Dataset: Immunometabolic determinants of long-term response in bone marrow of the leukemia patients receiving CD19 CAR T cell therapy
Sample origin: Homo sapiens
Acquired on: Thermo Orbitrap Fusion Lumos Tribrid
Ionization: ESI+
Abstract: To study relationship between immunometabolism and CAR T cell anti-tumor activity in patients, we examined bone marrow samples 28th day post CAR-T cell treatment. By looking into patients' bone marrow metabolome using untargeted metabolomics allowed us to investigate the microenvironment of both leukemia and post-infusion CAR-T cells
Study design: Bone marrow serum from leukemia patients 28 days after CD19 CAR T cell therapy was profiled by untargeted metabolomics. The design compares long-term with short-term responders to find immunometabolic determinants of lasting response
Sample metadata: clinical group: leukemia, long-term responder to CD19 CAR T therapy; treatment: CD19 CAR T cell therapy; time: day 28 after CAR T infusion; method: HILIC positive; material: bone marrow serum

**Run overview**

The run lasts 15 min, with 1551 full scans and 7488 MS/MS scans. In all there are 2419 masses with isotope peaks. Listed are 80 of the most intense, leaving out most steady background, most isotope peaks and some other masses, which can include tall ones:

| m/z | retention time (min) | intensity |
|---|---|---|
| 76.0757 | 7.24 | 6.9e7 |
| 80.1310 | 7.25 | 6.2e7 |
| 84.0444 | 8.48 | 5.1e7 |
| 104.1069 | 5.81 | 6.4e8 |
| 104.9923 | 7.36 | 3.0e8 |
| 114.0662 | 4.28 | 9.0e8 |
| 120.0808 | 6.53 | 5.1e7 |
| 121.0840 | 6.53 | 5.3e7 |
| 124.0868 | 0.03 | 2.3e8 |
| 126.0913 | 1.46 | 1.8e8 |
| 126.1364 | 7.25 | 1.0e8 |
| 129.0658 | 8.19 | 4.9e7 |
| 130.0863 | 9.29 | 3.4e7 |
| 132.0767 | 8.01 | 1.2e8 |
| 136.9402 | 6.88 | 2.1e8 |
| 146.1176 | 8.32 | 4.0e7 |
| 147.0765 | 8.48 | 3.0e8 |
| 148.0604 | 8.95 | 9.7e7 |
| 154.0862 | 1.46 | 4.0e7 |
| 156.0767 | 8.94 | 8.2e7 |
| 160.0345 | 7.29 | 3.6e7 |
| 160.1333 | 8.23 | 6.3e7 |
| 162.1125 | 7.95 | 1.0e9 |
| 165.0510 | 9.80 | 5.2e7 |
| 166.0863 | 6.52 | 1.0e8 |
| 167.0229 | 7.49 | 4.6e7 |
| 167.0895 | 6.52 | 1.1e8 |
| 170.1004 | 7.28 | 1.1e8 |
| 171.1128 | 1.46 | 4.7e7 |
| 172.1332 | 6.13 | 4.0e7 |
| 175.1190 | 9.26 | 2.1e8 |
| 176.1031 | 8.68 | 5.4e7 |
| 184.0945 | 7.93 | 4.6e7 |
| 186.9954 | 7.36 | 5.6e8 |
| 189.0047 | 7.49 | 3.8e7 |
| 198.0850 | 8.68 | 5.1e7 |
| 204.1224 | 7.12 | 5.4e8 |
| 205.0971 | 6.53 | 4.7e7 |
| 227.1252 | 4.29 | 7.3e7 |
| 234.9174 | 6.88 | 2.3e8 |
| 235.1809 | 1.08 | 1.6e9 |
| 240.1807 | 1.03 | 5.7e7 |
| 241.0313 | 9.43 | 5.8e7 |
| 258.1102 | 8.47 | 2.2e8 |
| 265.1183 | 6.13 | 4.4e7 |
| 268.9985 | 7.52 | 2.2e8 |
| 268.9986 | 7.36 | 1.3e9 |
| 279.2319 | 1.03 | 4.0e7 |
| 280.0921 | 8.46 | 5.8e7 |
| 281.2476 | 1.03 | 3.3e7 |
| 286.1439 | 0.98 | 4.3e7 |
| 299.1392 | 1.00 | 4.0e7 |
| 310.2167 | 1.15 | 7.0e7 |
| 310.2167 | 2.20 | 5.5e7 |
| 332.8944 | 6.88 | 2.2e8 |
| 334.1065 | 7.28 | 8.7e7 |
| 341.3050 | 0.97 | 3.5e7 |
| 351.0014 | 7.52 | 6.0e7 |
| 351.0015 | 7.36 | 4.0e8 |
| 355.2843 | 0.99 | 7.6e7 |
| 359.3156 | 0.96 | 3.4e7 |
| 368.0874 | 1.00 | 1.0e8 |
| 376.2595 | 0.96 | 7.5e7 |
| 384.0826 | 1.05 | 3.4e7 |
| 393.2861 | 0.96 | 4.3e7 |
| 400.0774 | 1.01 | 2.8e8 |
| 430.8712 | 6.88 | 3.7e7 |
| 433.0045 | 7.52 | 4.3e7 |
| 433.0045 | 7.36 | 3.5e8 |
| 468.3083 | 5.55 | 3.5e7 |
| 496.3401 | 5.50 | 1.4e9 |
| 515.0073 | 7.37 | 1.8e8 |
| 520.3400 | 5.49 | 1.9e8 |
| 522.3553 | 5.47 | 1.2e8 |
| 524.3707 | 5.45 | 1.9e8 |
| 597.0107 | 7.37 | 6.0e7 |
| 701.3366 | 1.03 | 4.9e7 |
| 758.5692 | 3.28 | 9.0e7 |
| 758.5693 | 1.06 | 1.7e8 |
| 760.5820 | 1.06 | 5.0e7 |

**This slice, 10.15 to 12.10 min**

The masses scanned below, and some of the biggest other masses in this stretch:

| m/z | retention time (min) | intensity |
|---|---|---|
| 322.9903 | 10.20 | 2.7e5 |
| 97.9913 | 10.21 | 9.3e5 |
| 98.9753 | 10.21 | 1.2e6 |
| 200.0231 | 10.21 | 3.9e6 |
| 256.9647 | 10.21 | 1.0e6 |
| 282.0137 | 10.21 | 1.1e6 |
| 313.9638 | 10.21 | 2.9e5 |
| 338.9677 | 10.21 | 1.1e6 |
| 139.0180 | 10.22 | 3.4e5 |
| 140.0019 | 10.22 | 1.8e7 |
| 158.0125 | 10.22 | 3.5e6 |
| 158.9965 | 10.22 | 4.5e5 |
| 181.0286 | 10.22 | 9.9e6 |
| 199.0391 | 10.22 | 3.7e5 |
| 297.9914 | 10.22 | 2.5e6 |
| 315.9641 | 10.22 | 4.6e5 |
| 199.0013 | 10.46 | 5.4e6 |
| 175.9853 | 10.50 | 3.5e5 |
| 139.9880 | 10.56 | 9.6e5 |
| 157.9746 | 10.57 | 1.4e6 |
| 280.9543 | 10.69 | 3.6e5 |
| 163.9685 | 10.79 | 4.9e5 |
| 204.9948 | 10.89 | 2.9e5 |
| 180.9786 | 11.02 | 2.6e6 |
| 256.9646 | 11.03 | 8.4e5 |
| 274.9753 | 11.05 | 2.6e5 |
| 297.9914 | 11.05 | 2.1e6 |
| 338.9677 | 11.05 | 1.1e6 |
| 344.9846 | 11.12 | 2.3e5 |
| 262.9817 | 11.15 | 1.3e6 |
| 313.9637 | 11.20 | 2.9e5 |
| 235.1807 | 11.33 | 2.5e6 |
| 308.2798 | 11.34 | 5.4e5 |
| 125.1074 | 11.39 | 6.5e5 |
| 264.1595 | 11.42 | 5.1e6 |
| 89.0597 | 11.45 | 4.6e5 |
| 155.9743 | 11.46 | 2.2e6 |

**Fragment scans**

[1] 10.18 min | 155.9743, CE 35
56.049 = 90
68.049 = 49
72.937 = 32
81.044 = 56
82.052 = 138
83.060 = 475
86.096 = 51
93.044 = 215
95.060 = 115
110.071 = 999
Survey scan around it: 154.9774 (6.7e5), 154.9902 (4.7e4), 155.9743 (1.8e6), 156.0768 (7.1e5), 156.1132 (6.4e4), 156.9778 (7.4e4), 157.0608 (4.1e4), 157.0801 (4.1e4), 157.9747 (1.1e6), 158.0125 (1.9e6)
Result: Not annotated.

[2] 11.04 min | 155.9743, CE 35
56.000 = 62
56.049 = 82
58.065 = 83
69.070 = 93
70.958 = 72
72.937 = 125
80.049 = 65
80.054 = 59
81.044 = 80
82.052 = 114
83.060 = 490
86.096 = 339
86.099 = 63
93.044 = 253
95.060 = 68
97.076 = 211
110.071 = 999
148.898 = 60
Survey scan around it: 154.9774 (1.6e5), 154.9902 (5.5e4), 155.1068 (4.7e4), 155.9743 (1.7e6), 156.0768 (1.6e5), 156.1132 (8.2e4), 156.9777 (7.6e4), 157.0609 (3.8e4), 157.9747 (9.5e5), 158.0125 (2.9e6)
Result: Unassigned.

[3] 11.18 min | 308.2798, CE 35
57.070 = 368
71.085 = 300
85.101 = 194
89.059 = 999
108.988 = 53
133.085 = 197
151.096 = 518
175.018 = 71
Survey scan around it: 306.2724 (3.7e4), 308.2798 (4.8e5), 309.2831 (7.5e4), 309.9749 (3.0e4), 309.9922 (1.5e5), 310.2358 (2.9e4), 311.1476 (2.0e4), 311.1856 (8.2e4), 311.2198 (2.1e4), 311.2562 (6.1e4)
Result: Ion C16H38NO4+, likely [M+NH4]+ of C16H34O4; structure open. Confidence 0.96. Class: Organooxygen compounds.
Candidates for C16H34O4 [M+NH4]+, with the chance of each:
  2-[2-(2-decoxyethoxy)ethoxy]ethanol, CCCCCCCCCCOCCOCCOCCO, p=49%
  2-[2-[2-(8-methylnonoxy)ethoxy]ethoxy]ethanol, CC(C)CCCCCCCOCCOCCOCCO, p=14%
  2-[2-[2-(3-methylnonoxy)ethoxy]ethoxy]ethanol, CCCCCCC(C)CCOCCOCCOCCO, p=6%
  2-[2-[2-(7-methylnonoxy)ethoxy]ethoxy]ethanol, CCC(C)CCCCCCOCCOCCOCCO, p=4%
  something else, p=27%

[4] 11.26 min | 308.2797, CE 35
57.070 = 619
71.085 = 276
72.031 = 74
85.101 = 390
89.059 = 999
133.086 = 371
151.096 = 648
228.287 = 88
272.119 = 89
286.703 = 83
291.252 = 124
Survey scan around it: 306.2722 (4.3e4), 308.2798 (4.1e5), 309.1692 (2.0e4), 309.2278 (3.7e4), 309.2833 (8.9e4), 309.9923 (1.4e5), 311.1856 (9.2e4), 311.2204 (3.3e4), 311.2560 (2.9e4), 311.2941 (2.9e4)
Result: Ion C16H38NO4+, likely [M+NH4]+ of C16H34O4; structure open. Confidence 0.96. Class: Organooxygen compounds.
Candidates for C16H34O4 [M+NH4]+, with the chance of each:
  2-[2-(2-decoxyethoxy)ethoxy]ethanol, CCCCCCCCCCOCCOCCOCCO, p=49%
  2-[2-[2-(8-methylnonoxy)ethoxy]ethoxy]ethanol, CC(C)CCCCCCCOCCOCCOCCO, p=14%
  2-[2-[2-(3-methylnonoxy)ethoxy]ethoxy]ethanol, CCCCCCC(C)CCOCCOCCOCCO, p=6%
  2-[2-[2-(7-methylnonoxy)ethoxy]ethoxy]ethanol, CCC(C)CCCCCCOCCOCCOCCO, p=4%
  something else, p=27%

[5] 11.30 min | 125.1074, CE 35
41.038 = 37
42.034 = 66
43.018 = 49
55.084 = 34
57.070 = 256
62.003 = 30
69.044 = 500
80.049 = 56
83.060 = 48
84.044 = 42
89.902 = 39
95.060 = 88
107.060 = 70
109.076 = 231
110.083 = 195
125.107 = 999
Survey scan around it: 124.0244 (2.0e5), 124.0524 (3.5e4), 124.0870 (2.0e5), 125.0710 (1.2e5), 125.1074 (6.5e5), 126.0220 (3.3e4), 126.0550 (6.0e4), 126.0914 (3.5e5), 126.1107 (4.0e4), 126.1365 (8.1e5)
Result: Ion formula C7H13N2+; adduct and structure open. Confidence 1.00.

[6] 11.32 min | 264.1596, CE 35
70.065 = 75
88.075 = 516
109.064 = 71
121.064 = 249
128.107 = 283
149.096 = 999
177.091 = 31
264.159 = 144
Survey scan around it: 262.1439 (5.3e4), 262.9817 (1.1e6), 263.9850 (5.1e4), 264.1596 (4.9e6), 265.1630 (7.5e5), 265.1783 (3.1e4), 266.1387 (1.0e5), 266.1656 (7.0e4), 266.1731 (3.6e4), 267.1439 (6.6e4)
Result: Ion formula C15H22NO3+; adduct and structure open. Confidence 1.00. Class: Organooxygen compounds.

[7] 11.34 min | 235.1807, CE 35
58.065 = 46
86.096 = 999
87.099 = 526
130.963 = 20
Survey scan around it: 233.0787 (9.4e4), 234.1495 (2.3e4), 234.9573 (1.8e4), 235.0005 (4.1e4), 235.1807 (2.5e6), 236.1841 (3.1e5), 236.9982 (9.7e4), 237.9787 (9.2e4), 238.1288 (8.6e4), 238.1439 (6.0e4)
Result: Ion C14H23N2O+, likely [M+H]+ of C14H22N2O; structure open. Confidence 0.99.

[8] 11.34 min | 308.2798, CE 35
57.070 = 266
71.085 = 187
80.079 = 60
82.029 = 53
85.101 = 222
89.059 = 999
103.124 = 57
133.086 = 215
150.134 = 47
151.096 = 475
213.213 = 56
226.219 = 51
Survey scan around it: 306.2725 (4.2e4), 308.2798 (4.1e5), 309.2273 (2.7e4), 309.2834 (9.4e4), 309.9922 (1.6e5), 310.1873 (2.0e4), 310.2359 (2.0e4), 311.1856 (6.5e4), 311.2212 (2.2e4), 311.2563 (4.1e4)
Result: Ion C16H38NO4+, likely [M+NH4]+ of C16H34O4; structure open. Confidence 0.95. Class: Organooxygen compounds.
Candidates for C16H34O4 [M+NH4]+, with the chance of each:
  2-[2-(2-decoxyethoxy)ethoxy]ethanol, CCCCCCCCCCOCCOCCOCCO, p=49%
  2-[2-[2-(8-methylnonoxy)ethoxy]ethoxy]ethanol, CC(C)CCCCCCCOCCOCCOCCO, p=14%
  2-[2-[2-(3-methylnonoxy)ethoxy]ethoxy]ethanol, CCCCCCC(C)CCOCCOCCOCCO, p=6%
  2-[2-[2-(7-methylnonoxy)ethoxy]ethoxy]ethanol, CCC(C)CCCCCCOCCOCCOCCO, p=4%
  something else, p=27%

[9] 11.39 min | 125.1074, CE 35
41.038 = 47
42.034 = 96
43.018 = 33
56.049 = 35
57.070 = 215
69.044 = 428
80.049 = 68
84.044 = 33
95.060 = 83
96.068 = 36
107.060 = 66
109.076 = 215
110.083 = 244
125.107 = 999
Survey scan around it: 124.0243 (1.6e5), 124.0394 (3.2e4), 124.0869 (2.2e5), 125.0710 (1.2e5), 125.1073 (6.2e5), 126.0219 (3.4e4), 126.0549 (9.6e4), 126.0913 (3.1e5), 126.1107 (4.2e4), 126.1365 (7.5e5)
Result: Ion formula C7H13N2+; adduct and structure open. Confidence 1.00. Class: Azoles.

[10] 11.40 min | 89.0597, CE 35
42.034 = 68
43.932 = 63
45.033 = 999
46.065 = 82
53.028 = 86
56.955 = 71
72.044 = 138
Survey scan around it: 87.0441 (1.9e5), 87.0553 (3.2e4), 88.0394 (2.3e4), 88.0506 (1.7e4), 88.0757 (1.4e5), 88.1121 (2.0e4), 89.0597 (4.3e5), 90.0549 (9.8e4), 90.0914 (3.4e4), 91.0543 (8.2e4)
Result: Ion formula C4H9O2+; adduct and structure open. Possibly formed in the source. Confidence 0.95.

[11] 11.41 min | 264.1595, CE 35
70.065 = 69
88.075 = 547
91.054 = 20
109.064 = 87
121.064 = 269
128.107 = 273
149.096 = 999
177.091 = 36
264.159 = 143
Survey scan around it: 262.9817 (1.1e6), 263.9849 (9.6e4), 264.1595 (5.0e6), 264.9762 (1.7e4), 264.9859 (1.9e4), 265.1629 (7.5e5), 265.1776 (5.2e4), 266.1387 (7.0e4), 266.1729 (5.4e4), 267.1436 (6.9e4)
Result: Ion formula C15H22NO3+; adduct and structure open. Confidence 1.00. Class: Organooxygen compounds.

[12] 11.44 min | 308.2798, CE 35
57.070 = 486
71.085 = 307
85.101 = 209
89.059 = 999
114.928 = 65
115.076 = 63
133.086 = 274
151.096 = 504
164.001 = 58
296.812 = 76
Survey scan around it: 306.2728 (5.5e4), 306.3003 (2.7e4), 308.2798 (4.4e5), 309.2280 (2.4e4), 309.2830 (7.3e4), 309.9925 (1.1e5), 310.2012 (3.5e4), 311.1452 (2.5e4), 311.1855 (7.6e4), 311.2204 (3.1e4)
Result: Ion C16H38NO4+, likely [M+NH4]+ of C16H34O4; structure open. Confidence 0.95. Class: Organooxygen compounds.
Candidates for C16H34O4 [M+NH4]+, with the chance of each:
  2-[2-(2-decoxyethoxy)ethoxy]ethanol, CCCCCCCCCCOCCOCCOCCO, p=49%
  2-[2-[2-(8-methylnonoxy)ethoxy]ethoxy]ethanol, CC(C)CCCCCCCOCCOCCOCCO, p=14%
  2-[2-[2-(3-methylnonoxy)ethoxy]ethoxy]ethanol, CCCCCCC(C)CCOCCOCCOCCO, p=6%
  2-[2-[2-(7-methylnonoxy)ethoxy]ethoxy]ethanol, CCC(C)CCCCCCOCCOCCOCCO, p=4%
  something else, p=27%

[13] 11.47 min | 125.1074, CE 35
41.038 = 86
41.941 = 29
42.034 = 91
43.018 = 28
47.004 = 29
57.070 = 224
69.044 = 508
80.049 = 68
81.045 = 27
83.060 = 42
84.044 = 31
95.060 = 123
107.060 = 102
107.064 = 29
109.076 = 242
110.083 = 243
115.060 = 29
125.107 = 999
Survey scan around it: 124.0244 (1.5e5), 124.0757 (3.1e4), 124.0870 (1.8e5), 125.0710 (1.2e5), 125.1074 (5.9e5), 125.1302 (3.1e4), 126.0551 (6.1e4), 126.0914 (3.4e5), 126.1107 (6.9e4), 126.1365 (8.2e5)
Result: Ion formula C7H13N2+; adduct and structure open. Confidence 1.00. Class: Azoles.

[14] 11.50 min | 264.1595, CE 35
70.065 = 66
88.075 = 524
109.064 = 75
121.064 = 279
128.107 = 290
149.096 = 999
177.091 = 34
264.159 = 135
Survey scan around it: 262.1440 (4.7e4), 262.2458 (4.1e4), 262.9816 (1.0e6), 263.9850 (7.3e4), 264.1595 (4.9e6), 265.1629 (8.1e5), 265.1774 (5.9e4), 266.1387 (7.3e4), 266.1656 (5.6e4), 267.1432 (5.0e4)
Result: Ion formula C15H22NO3+; adduct and structure open. Confidence 1.00. Class: Organooxygen compounds.

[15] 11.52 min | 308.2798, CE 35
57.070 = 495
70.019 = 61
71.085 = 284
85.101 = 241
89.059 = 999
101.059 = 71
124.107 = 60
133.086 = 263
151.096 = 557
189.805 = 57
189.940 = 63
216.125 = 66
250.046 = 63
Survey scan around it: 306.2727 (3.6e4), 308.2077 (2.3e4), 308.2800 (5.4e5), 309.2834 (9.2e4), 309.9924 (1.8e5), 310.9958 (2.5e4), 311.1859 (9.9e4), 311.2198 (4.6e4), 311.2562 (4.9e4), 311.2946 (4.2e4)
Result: Ion C16H38NO4+, likely [M+NH4]+ of C16H34O4; structure open. Confidence 0.95. Class: Organooxygen compounds.
Candidates for C16H34O4 [M+NH4]+, with the chance of each:
  2-[2-(2-decoxyethoxy)ethoxy]ethanol, CCCCCCCCCCOCCOCCOCCO, p=49%
  2-[2-[2-(8-methylnonoxy)ethoxy]ethoxy]ethanol, CC(C)CCCCCCCOCCOCCOCCO, p=14%
  2-[2-[2-(3-methylnonoxy)ethoxy]ethoxy]ethanol, CCCCCCC(C)CCOCCOCCOCCO, p=6%
  2-[2-[2-(7-methylnonoxy)ethoxy]ethoxy]ethanol, CCC(C)CCCCCCOCCOCCOCCO, p=4%
  something else, p=27%

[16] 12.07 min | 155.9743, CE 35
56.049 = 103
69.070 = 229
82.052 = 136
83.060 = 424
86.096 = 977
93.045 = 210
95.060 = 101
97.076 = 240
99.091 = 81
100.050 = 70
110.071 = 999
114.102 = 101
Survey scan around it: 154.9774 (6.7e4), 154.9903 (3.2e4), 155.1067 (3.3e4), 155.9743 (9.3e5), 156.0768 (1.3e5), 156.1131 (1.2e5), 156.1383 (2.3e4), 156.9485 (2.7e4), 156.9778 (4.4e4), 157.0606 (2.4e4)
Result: Unassigned.

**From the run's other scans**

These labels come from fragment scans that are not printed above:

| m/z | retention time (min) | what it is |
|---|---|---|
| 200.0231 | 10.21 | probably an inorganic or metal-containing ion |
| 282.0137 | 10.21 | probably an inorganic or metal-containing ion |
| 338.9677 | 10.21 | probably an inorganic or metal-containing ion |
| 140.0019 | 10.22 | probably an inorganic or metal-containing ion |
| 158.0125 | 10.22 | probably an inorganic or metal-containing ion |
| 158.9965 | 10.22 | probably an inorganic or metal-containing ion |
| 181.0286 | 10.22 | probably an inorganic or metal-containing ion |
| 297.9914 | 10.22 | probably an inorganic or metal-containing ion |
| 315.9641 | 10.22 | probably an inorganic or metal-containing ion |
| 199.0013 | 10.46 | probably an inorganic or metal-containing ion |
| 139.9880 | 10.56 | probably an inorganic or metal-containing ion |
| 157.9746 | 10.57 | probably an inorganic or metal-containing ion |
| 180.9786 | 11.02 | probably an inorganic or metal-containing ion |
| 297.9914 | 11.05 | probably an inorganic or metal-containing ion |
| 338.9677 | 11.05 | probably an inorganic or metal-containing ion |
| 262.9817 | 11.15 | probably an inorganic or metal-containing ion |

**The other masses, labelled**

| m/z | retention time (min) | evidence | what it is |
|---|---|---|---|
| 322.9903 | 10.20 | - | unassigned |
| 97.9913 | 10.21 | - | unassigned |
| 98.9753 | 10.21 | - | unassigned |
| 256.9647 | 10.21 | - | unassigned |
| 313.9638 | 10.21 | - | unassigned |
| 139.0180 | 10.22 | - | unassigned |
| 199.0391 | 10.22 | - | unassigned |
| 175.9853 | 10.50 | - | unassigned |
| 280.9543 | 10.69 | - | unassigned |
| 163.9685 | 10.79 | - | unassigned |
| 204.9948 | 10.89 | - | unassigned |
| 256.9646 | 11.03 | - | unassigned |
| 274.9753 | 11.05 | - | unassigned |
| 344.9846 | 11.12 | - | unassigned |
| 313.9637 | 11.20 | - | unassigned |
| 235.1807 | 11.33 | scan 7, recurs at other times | probably C14H22N2O [M+H]+ (perhaps background, or a peak's tail) |
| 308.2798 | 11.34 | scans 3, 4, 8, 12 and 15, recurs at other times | probably C16H34O4 [M+NH4]+ (perhaps background, or a peak's tail) |
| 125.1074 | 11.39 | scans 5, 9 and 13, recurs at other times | C7H13N2+ (perhaps background, or a peak's tail) |
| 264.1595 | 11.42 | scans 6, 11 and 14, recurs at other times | C15H22NO3+ (perhaps background, or a peak's tail) |
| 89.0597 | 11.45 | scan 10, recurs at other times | C4H9O2+ (perhaps background, or a peak's tail) |
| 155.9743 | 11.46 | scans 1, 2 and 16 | unassigned |